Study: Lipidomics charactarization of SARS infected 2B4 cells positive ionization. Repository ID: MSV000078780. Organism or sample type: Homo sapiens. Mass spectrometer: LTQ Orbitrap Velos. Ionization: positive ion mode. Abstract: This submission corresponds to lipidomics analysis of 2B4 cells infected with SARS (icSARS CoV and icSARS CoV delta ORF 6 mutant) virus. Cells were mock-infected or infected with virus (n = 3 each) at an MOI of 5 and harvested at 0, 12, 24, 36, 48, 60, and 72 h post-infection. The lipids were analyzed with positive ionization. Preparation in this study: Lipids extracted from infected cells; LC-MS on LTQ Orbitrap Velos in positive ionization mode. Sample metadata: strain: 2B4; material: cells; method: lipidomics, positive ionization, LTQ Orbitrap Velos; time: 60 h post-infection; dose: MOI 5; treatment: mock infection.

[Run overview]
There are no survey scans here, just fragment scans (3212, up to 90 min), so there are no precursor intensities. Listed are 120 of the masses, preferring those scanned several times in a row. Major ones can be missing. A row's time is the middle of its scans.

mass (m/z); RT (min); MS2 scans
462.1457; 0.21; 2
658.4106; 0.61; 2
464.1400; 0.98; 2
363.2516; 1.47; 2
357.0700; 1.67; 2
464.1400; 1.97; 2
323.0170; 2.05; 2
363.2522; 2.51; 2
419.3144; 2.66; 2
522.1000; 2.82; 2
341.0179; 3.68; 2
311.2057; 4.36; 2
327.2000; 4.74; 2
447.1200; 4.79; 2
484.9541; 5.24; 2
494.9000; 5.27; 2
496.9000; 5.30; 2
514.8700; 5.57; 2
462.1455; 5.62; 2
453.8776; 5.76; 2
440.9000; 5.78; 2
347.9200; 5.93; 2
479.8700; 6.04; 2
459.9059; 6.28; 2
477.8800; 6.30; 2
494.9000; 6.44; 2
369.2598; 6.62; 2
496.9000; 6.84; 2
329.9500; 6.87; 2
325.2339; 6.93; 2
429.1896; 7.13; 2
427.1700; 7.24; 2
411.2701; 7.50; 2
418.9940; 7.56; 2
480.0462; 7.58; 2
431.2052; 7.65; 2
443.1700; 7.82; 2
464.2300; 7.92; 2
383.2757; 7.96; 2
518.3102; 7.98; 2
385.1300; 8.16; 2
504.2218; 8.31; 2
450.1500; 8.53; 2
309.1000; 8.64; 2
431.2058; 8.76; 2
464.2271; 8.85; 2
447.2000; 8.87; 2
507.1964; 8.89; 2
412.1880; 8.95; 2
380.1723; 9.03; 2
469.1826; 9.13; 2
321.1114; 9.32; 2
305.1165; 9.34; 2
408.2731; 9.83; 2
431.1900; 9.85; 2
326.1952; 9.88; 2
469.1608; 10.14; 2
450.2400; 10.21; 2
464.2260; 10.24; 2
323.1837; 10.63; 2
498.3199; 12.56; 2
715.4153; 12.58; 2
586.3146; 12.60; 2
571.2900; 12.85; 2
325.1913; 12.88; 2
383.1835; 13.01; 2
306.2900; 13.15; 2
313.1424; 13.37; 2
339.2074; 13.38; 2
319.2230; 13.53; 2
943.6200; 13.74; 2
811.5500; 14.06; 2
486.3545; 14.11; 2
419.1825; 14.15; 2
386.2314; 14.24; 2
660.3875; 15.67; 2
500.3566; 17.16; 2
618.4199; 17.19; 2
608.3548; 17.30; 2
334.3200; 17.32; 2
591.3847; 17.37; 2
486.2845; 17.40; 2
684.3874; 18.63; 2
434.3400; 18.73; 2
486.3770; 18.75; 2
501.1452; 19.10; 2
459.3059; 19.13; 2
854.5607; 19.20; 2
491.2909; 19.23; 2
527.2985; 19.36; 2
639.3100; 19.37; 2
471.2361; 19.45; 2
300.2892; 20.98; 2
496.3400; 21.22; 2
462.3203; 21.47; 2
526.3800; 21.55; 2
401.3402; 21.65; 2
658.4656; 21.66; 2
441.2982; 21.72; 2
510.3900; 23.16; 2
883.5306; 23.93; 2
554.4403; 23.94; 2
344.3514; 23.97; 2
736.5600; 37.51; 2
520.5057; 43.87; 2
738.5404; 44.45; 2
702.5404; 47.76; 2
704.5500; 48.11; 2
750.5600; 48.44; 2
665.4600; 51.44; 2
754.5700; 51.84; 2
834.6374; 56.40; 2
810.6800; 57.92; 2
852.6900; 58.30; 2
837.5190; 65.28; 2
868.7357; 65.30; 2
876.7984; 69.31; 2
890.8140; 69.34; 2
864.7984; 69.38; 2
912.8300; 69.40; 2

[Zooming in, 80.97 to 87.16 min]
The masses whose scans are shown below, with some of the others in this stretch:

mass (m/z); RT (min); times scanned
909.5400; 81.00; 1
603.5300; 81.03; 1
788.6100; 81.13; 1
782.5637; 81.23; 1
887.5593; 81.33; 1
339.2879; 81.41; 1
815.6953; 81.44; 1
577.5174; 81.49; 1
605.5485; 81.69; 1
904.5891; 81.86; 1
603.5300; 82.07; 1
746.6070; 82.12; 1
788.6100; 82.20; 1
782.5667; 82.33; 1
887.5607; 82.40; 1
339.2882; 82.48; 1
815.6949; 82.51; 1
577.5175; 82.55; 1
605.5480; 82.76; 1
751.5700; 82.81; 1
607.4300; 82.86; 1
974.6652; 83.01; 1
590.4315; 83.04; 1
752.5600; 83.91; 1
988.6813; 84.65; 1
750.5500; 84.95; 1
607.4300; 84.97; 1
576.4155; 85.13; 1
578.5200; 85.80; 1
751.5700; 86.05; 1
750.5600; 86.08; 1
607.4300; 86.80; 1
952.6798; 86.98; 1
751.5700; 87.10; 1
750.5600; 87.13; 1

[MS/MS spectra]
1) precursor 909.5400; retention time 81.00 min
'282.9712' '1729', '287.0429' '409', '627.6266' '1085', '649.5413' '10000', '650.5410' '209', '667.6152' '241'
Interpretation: Ion formula probably C47H83NaO13P+. This scan alone may not settle the call.

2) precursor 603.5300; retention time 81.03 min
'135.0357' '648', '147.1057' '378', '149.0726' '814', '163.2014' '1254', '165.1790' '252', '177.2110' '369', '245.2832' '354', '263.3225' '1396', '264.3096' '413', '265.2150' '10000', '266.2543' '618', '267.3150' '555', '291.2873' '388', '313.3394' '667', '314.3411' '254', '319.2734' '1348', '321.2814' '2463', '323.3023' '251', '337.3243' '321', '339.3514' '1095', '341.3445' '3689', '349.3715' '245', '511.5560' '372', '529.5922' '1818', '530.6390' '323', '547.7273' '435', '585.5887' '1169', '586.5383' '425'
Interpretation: Ion formula probably C39H71O4+. This scan alone may not settle the call.
Fragment ions: 265.2150 C17H29O2+; 321.2814 C21H37O2+; 341.3445 C22H45O2+

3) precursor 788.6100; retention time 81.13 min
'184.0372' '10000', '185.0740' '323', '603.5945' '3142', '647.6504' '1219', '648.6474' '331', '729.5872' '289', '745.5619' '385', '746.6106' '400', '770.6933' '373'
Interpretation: Ion formula probably C44H87NO8P+. This scan alone may not settle the call.

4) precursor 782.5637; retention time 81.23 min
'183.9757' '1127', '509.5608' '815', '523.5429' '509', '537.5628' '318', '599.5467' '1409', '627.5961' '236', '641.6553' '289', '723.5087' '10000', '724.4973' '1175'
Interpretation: Ion formula probably C44H81NO8P+. This scan alone may not settle the call. Much of the strong signal is not assigned to this ion.

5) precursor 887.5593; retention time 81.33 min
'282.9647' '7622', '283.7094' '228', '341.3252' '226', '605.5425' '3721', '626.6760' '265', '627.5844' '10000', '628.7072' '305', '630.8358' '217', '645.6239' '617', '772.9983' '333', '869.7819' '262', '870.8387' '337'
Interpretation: Tentatively the lipid PI 36:1 (C45H85O13P, [M+Na]+). This scan alone may not settle the call.
Fragment ions: 645.6239 C43H81O3+

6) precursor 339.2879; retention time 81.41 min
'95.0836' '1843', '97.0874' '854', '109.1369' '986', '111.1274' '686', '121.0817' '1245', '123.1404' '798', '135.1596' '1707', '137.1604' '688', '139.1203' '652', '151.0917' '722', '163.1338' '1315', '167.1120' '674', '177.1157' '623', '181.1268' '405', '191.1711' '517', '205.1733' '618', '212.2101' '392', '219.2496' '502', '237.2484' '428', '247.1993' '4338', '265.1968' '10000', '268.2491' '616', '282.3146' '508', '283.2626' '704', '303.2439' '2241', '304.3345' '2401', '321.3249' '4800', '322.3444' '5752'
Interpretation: Ion formula C21H39O3+; adduct and structure open. This scan alone may not settle the call. Much of the strong signal is not assigned to this ion.

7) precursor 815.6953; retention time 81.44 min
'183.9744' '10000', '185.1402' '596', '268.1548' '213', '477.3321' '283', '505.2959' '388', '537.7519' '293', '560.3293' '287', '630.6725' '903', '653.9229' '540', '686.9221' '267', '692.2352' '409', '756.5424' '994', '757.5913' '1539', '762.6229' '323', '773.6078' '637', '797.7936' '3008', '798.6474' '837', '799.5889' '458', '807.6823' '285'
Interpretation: Ion formula probably C47H96N2O6P+. This scan alone may not settle the call.

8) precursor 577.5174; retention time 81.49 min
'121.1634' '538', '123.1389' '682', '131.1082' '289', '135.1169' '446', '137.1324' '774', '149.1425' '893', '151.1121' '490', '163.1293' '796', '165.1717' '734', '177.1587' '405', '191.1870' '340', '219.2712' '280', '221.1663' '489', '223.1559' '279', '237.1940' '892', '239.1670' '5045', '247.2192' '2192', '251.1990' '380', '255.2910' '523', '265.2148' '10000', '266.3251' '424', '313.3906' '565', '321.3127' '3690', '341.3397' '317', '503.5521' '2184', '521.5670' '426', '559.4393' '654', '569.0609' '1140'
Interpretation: Ion formula probably C37H69O4+.
Fragment ions: 135.1169 C10H15+; 137.1324 C10H17+; 151.1121 C10H15O+; 265.2148 C17H29O2+; 321.3127 C22H41O+

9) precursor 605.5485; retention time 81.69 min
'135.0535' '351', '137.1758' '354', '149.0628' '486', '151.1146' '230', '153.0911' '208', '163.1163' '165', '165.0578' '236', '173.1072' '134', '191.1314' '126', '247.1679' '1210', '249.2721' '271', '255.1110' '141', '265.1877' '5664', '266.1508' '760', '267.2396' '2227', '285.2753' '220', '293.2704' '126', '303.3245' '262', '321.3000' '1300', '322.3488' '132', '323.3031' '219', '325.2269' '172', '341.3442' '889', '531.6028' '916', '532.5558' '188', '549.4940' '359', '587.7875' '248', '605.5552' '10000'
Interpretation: Ion formula probably C39H73O4+. This scan alone may not settle the call.

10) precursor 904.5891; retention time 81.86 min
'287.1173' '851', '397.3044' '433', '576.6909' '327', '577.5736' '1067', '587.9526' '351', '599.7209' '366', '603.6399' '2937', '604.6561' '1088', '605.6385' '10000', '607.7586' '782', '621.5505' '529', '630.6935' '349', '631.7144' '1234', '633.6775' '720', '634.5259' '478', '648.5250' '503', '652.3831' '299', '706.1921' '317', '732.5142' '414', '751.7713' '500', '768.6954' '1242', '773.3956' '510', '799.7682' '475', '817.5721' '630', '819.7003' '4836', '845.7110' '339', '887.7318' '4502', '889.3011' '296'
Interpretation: Ion formula probably C47H87NO13P+.

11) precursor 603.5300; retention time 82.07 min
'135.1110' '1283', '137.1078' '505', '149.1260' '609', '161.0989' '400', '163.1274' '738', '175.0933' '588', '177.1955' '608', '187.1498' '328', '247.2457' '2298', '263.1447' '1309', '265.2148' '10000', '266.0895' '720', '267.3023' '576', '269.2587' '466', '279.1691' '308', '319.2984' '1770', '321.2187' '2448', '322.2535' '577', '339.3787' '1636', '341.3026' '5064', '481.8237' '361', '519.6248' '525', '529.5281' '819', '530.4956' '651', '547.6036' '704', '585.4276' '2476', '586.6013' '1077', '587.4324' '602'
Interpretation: Ion formula probably C39H71O4+.
Fragment ions: 265.2148 C17H29O2+; 267.3023 C19H39+; 319.2984 C22H39O+; 341.3026 C21H41O3+; 529.5281 C37H69O+ (C2H2O3 lost)

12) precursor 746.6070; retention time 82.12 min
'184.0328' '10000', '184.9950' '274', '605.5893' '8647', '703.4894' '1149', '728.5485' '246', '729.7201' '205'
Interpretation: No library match. Ranked ion formulas (unconfirmed): C42H85NO7P+, score 0.13. Neutral losses: C2H8NO4P to 605.5893.

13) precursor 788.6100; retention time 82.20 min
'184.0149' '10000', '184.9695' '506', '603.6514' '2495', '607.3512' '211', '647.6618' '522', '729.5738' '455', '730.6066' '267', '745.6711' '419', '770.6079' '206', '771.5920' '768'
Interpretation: Tentatively the lipid PC 36:1 (C44H86NO8P, [M+H]+). This scan alone may not settle the call.
Fragment ions: 184.0149 C7H7NO3P+; 729.5738 C42H82O7P+ (C2H5NO lost); 771.5920 C44H84O8P+ (NH3 lost)

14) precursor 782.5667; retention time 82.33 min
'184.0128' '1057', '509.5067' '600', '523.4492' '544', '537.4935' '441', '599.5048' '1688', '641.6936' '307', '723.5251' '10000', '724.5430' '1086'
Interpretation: Ion formula probably C44H81NO8P+. This scan alone may not settle the call.
Fragment ions: 509.5067 C37H65+; 599.5048 C39H67O4+; 723.5251 C42H76O7P+ (C2H5NO lost)

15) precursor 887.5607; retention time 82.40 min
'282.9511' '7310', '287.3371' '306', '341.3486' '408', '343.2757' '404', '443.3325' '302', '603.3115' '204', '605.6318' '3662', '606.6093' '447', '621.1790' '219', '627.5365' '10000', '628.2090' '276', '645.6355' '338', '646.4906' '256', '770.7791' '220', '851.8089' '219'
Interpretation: Tentatively the lipid PI 38:4 (C47H83O13P, [M+H]+).
Fragment ions: 282.9511 C6H4O11P+; 627.5365 C41H71O4+

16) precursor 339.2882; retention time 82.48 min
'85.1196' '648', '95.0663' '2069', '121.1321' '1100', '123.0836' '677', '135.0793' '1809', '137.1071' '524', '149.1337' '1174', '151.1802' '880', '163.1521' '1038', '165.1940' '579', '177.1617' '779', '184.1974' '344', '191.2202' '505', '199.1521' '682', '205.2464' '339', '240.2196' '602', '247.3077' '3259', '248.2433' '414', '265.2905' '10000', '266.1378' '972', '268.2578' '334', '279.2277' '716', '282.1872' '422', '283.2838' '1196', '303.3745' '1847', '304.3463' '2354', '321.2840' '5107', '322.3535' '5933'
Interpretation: Ion formula probably C21H39O3+. Much of the strong signal is not assigned to this ion.

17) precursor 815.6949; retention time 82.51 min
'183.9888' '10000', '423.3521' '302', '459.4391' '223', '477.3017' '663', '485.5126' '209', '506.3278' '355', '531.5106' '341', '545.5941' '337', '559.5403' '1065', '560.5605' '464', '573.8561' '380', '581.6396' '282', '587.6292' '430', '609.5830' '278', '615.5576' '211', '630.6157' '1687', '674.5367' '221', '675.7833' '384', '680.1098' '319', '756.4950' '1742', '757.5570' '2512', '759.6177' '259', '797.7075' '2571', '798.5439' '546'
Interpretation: Ion formula probably C47H96N2O6P+. This scan alone may not settle the call.

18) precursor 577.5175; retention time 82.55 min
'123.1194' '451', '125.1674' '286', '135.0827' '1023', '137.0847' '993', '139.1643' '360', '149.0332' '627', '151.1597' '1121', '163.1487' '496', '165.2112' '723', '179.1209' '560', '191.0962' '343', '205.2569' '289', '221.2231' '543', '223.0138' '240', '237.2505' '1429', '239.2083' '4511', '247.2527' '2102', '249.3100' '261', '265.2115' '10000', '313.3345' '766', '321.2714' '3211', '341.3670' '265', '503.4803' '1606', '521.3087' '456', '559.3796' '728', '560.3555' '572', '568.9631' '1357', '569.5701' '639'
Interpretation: Ion formula probably C37H69O4+. This scan alone may not settle the call. Much of the strong signal is not assigned to this ion.

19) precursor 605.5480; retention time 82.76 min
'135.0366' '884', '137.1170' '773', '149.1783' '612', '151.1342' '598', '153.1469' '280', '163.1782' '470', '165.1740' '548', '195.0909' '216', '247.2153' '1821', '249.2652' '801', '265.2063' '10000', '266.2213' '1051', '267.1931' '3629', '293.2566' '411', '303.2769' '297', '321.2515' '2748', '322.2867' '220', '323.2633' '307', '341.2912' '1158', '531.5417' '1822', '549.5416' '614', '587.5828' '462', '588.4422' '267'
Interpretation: Ion formula probably C39H73O4+. This scan alone may not settle the call.

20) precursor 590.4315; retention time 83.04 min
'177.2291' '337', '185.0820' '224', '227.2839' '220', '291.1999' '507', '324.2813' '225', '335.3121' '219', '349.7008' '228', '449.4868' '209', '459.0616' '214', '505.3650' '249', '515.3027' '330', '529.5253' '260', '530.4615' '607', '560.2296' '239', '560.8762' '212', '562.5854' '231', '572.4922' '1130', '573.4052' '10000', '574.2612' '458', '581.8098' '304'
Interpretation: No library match. Ranked ion formulas (unconfirmed): C35H61NO4P+, score 0.08. Neutral losses: NH3 to 573.4052.

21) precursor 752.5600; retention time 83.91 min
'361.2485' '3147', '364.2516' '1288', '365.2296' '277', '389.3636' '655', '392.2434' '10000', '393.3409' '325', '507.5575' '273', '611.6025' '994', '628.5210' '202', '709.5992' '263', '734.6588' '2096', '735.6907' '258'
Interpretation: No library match. Ranked ion formulas (unconfirmed): C41H79NNaO9+, score 0.12.

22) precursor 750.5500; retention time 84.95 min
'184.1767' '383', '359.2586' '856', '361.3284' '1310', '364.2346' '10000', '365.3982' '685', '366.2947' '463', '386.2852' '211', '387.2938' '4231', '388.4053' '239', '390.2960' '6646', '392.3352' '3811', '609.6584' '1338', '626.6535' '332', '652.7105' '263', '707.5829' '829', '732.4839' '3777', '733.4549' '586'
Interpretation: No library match. Ranked ion formulas (unconfirmed): C43H76NO9+, score 0.21.

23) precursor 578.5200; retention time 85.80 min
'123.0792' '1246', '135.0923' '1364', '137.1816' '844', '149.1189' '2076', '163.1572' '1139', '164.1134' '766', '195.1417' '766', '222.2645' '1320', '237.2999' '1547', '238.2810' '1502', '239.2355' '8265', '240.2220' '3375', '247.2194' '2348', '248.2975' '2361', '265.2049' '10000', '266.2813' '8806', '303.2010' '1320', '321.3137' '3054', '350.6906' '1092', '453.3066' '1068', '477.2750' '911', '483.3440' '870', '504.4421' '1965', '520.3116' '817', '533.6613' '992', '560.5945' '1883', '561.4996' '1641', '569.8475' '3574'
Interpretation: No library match. Ranked ion formulas (unconfirmed): C35H68N3O3+, score 0.11. Neutral losses: NH3 to 561.4996.

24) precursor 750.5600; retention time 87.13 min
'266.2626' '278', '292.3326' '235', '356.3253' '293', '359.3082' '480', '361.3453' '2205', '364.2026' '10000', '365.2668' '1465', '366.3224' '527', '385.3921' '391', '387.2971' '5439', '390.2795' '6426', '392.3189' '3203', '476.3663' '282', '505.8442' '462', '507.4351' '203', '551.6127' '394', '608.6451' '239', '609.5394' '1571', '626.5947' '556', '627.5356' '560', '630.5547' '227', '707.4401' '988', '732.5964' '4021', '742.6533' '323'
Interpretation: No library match. Ranked ion formulas (unconfirmed): C40H81NO9P+, score 0.20. Neutral losses: C2H8NO4P to 609.5394.

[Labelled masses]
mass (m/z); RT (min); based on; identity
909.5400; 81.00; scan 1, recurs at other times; tentatively C47H83NaO13P+ (perhaps background, or a peak's tail)
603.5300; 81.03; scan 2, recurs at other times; tentatively C39H71O4+ (perhaps background, or a peak's tail)
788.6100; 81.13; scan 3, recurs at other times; tentatively C44H87NO8P+ (perhaps background, or a peak's tail)
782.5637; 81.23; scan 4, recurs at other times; tentatively C44H81NO8P+ (the spectrum may be mixed) (perhaps background, or a peak's tail)
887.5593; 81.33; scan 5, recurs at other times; tentatively PI 36:1, C45H85O13P [M+Na]+ (perhaps background, or a peak's tail)
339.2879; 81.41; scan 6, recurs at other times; probably C21H39O3+ (the spectrum may be mixed) (perhaps background, or a peak's tail)
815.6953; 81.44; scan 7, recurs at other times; tentatively C47H96N2O6P+ (perhaps background, or a peak's tail)
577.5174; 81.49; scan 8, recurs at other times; tentatively C37H69O4+ (perhaps background, or a peak's tail)
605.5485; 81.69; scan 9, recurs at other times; tentatively C39H73O4+ (perhaps background, or a peak's tail)
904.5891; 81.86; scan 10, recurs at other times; tentatively C47H87NO13P+ (perhaps background, or a peak's tail)
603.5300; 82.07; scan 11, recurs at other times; tentatively C39H71O4+ (perhaps background, or a peak's tail)
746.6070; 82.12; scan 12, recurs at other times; unknown (perhaps background, or a peak's tail)
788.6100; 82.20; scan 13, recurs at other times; tentatively PC 36:1, C44H86NO8P [M+H]+ (perhaps background, or a peak's tail)
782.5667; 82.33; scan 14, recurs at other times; tentatively C44H81NO8P+ (perhaps background, or a peak's tail)
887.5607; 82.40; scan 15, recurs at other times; tentatively PI 38:4, C47H83O13P [M+H]+ (perhaps background, or a peak's tail)
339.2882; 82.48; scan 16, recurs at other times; tentatively C21H39O3+ (the spectrum may be mixed) (perhaps background, or a peak's tail)
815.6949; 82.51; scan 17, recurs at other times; tentatively C47H96N2O6P+ (perhaps background, or a peak's tail)
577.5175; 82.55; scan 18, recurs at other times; tentatively C37H69O4+ (the spectrum may be mixed) (perhaps background, or a peak's tail)
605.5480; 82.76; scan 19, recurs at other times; tentatively C39H73O4+ (perhaps background, or a peak's tail)
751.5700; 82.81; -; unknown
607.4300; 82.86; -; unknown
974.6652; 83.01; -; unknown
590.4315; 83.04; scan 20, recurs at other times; unknown (perhaps background, or a peak's tail)
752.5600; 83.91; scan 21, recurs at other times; unknown (perhaps background, or a peak's tail)
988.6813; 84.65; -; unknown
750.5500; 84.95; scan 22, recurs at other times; unknown (perhaps background, or a peak's tail)
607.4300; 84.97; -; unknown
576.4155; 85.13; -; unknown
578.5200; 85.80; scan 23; unknown
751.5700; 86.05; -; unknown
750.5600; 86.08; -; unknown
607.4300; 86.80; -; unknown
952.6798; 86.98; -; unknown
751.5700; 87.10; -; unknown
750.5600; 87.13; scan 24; unknown